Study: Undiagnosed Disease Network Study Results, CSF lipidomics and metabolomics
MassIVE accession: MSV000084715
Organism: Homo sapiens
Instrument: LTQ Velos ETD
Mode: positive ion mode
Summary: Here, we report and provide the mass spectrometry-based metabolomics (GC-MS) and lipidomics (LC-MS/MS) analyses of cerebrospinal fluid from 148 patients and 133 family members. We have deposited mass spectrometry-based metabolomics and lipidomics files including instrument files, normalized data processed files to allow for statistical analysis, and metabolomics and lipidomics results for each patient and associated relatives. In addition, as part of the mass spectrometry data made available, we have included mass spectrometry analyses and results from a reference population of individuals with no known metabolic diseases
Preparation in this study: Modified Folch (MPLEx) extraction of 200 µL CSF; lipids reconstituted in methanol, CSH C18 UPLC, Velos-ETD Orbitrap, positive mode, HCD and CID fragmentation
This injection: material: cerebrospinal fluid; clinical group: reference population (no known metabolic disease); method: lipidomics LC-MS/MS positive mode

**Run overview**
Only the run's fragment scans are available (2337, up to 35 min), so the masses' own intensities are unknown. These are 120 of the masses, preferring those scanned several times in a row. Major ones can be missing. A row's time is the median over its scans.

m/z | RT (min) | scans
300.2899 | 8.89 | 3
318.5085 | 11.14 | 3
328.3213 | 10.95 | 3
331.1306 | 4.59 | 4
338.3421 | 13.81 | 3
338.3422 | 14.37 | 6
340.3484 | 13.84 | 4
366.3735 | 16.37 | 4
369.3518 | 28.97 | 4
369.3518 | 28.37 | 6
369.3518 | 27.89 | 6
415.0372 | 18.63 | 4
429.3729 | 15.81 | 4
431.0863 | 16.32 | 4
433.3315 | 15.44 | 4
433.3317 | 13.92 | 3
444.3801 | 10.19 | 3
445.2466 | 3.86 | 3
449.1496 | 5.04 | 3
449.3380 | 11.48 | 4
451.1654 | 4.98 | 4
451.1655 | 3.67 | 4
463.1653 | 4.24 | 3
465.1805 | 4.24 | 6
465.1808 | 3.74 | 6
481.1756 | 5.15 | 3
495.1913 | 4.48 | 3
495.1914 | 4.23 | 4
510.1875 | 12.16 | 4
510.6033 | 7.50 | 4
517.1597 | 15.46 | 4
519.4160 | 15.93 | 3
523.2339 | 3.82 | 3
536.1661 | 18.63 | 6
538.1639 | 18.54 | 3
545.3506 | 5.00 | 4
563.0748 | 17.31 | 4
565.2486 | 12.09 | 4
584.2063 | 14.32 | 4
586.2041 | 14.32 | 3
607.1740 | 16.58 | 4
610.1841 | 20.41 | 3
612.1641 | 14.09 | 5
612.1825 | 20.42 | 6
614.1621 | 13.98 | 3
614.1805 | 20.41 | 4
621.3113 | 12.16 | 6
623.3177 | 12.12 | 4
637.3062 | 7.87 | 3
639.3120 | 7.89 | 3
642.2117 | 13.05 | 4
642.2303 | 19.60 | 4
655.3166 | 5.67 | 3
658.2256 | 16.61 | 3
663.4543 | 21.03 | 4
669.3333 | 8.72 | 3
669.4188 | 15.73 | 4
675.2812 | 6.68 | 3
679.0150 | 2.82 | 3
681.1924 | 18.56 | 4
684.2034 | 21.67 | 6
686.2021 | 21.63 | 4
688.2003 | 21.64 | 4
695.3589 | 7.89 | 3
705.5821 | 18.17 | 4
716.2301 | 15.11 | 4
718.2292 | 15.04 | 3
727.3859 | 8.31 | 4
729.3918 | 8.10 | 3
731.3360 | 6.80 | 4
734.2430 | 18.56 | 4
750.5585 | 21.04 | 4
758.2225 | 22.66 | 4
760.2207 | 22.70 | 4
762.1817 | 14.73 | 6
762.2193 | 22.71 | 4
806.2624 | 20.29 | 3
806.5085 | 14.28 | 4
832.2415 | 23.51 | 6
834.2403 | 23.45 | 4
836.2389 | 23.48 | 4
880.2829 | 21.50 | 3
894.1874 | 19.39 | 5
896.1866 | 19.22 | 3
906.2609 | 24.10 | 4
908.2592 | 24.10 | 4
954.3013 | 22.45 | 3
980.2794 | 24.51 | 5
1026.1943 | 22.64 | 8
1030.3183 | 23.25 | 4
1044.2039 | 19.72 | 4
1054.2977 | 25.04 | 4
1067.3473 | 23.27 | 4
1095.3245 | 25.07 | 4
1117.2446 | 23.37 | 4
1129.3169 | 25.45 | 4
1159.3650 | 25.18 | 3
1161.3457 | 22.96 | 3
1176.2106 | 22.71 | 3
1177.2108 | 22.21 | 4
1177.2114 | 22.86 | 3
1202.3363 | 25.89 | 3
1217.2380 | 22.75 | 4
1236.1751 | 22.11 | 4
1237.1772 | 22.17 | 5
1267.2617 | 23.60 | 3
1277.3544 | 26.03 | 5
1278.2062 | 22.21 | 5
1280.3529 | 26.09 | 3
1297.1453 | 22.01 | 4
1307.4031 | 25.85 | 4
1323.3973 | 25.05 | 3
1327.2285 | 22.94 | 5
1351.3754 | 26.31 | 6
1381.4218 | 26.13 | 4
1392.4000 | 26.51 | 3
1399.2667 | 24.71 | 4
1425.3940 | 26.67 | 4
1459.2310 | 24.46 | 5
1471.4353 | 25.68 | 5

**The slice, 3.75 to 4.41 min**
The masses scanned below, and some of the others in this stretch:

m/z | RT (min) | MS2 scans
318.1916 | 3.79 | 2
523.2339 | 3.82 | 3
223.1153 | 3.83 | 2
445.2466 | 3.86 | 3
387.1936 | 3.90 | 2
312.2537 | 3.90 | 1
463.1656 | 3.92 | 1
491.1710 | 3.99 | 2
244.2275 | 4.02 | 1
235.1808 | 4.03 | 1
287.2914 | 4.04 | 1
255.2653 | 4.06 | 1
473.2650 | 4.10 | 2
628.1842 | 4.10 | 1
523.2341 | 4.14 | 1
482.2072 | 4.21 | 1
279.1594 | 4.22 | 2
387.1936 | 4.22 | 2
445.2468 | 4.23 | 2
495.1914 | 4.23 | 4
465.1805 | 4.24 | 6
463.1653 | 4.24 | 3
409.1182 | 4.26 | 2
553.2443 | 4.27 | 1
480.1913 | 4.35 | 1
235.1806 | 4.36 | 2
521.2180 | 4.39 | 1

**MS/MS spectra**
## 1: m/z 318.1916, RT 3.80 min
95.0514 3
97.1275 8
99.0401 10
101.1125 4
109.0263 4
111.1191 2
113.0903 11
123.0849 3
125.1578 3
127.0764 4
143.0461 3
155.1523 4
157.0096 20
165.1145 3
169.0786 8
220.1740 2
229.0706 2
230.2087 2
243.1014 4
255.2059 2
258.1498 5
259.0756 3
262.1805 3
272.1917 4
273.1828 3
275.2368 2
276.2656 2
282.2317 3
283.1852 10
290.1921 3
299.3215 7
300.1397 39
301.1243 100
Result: Composition C15H28NO6+; not identified further. This scan alone may not settle the call. Much of the strong signal is not assigned to this ion.

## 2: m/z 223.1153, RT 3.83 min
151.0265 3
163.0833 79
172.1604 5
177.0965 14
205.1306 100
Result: Composition C13H19OS+; not identified further. This scan alone may not settle the call. Much of the strong signal is not assigned to this ion.

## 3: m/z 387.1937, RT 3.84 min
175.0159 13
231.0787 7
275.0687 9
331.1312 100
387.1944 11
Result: Losses from the precursor: C4H8 to 331.1312. Formula candidates: C19H32O6P+ 0.59; C24H28NaO3+ 0.10. Assuming C19H32O6P+: fragment formulas: 331.1312 C15H24O6P+, 275.0687 C11H16O6P+, 231.0787 C10H16O4P+, 175.0159 C6H8O4P+. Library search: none.

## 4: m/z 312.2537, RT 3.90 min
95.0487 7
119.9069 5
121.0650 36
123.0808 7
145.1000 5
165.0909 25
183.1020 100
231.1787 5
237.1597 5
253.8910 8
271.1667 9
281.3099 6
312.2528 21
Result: Tentatively NP-40, CC(C)(C)CC(C)(C)c1ccc(OCCOCCO)cc1 or a related isomer (C18H30O3, [M+NH4]+).
Annotated peaks: 95.0487 C6H7O+; 121.0650 C8H9O+; 123.0808 C8H11O+ loss of C10H23NO2; 165.0909 C10H13O2+; 183.1020 C10H15O3+ loss of C8H19N; 312.2528 precursor
Possible structures for C18H30O3 [M+NH4]+ (probability): 43% NP-40, CC(C)(C)CC(C)(C)c1ccc(OCCOCCO)cc1; 57% not listed

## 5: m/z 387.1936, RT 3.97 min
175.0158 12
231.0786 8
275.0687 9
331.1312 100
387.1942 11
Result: Losses from the precursor: C4H8 to 331.1312. Formula candidates: C19H32O6P+ 0.60; C24H28NaO3+ 0.10. Assuming C19H32O6P+: fragment formulas: 331.1312 C15H24O6P+, 275.0687 C11H16O6P+, 231.0786 C10H16O4P+, 175.0158 C6H8O4P+. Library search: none.

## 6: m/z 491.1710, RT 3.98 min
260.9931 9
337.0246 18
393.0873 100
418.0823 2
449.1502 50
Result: No confident formula. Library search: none.

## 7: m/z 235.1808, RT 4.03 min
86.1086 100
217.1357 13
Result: Ion formula probably C14H23N2O+. This scan alone may not settle the call.

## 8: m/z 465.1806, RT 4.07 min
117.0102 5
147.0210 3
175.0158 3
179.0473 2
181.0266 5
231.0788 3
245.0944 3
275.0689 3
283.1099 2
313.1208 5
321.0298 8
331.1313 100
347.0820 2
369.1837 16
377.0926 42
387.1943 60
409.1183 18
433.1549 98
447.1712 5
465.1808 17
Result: Losses from the precursor: CH4O to 433.1549, C4H8 to 409.1183. Formula candidates: C20H35O8P2+ 0.78. If right, neutral C20H34O8P2, [M+H]+. Assuming C20H35O8P2+: fragment formulas: 447.1712 C20H33O7P2+, 433.1549 C19H31O7P2+, 409.1183 C16H27O8P2+, 377.0926 C15H23O7P2+, 369.1837 C19H30O5P+, 321.0298 C11H15O7P2+, 313.1208 C15H22O5P+, 181.0266 C5H10O5P+. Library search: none.

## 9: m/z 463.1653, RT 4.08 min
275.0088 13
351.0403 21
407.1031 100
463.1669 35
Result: Losses from the precursor: C4H8 to 407.1031. Formula candidates: C21H27N4O6S+ 0.56; C29H23N2O4+ 0.27. If right, neutral C21H26N4O6S, [M+H]+. Assuming C21H27N4O6S+: fragments: 407.1031 C17H19N4O6S+, 351.0403 C13H11N4O6S+, 275.0088 C7H7N4O6S+. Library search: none.

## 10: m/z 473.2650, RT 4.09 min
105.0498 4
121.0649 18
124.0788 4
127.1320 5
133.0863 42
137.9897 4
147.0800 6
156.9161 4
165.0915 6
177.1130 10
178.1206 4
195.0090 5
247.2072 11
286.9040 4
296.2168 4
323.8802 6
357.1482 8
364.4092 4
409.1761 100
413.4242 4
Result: Small ions: 165.0915 C10H13O2+, 133.0863 C6H13O3+, 121.0649 C8H9O+. No confident formula. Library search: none.

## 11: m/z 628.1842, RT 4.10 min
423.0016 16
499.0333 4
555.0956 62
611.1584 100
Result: Losses from the precursor: NH3 to 611.1584. Formula candidates: C22H34N3O18+ 0.81. Assuming C22H34N3O18+: assigned ions: 611.1584 C22H31N2O18+, 555.0956 C18H23N2O18+, 423.0016 C8H11N2O18+. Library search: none.

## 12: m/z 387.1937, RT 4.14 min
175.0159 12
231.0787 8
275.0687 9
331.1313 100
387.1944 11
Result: Losses from the precursor: C4H8 to 331.1313. Formula candidates: C19H32O6P+ 0.61; C24H28NaO3+ 0.09. Assuming C19H32O6P+: assigned ions: 331.1313 C15H24O6P+, 275.0687 C11H16O6P+, 231.0787 C10H16O4P+, 175.0159 C6H8O4P+. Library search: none.

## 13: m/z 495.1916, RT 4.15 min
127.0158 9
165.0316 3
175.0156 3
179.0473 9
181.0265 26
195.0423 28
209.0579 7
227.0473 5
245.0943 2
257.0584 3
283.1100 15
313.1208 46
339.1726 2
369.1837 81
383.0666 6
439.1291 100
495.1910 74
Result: Losses from the precursor: C4H8 to 439.1291. Formula candidates: C21H37O9P2+ 0.83. If right, neutral C21H36O9P2, [M+H]+. Assuming C21H37O9P2+: peaks explained: 439.1291 C17H29O9P2+, 383.0666 C13H21O9P2+, 369.1837 C19H30O5P+, 313.1208 C15H22O5P+, 283.1100 C14H20O4P+, 227.0473 C10H12O4P+, 209.0579 C7H14O5P+, 195.0423 C6H12O5P+, 181.0265 C5H10O5P+, 179.0473 C6H12O4P+, 127.0158 C2H8O4P+. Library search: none.

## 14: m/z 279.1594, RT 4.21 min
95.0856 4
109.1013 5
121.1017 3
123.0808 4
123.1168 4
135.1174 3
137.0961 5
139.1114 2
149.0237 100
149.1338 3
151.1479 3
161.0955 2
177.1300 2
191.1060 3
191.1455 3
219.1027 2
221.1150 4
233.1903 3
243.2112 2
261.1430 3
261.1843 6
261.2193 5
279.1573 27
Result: Likely formula C16H22O4 ([M+H]+, ion C16H23O4+). Likely class: Benzene and substituted derivatives.
Annotated peaks: 109.1013 C8H13+ loss of C8H10O4; 137.0961 C9H13O+ loss of C7H10O3; 149.0237 C8H5O3+ loss of C8H18O; 279.1573 precursor

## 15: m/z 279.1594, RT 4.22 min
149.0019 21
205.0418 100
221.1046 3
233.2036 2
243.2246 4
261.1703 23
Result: Composition C16H23O4+; not identified further. This scan alone may not settle the call. Much of the strong signal is not assigned to this ion.

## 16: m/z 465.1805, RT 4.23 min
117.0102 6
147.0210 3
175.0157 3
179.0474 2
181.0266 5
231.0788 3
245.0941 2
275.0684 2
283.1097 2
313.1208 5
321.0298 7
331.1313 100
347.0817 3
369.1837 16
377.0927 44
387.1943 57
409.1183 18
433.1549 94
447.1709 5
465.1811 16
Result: Losses from the precursor: CH4O to 433.1549, C4H8 to 409.1183. Formula candidates: C20H35O8P2+ 0.78. If right, neutral C20H34O8P2, [M+H]+. Assuming C20H35O8P2+: fragment formulas: 447.1709 C20H33O7P2+, 433.1549 C19H31O7P2+, 409.1183 C16H27O8P2+, 377.0927 C15H23O7P2+, 369.1837 C19H30O5P+, 321.0298 C11H15O7P2+, 313.1208 C15H22O5P+, 181.0266 C5H10O5P+. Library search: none.

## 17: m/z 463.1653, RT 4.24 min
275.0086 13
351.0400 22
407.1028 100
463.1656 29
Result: Losses from the precursor: C4H8 to 407.1028. Formula candidates: C29H23N2O4+ 0.38. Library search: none.

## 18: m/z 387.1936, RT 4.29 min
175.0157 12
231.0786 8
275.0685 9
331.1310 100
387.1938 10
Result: Losses from the precursor: C4H8 to 331.1310. Formula candidates: C19H32O6P+ 0.60; C24H28NaO3+ 0.09. Assuming C19H32O6P+: fragments: 331.1310 C15H24O6P+, 275.0685 C11H16O6P+, 231.0786 C10H16O4P+, 175.0157 C6H8O4P+. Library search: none.

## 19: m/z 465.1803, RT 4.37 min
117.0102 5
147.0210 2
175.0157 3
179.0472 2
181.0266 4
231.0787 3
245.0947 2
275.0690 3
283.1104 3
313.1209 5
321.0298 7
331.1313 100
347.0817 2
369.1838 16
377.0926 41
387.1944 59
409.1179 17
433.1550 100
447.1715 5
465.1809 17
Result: Losses from the precursor: CH4O to 433.1550, C4H8 to 409.1179. Formula candidates: C20H35O8P2+ 0.74. If right, neutral C20H34O8P2, [M+H]+. Assuming C20H35O8P2+: fragment formulas: 447.1715 C20H33O7P2+, 433.1550 C19H31O7P2+, 409.1179 C16H27O8P2+, 377.0926 C15H23O7P2+, 369.1838 C19H30O5P+, 321.0298 C11H15O7P2+, 313.1209 C15H22O5P+, 181.0266 C5H10O5P+. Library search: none.

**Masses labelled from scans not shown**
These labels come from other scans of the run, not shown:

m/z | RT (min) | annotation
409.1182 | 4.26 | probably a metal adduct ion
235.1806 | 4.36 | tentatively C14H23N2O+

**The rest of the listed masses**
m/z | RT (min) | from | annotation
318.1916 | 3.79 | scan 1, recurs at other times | probably C15H28NO6+ (the spectrum may be mixed) (perhaps background, or a peak's tail)
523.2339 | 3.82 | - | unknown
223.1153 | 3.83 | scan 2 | probably C13H19OS+ (the spectrum may be mixed)
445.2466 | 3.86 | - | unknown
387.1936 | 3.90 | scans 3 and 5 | unknown
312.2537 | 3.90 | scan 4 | tentatively NP-40 or an isomer, C18H30O3 [M+NH4]+, usually a lab contaminant
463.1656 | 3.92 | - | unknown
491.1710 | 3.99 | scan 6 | unknown
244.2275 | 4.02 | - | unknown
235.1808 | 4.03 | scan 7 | tentatively C14H23N2O+
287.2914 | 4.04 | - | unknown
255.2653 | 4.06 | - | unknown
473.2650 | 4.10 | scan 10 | unknown
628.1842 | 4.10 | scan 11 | unknown
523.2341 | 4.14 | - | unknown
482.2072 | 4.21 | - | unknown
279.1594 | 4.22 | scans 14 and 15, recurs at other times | probably C16H22O4 [M+H]+ (perhaps background, or a peak's tail)
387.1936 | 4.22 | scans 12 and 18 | unknown
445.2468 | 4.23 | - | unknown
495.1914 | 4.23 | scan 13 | unknown
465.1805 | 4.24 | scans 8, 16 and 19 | unknown
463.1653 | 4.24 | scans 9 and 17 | unknown
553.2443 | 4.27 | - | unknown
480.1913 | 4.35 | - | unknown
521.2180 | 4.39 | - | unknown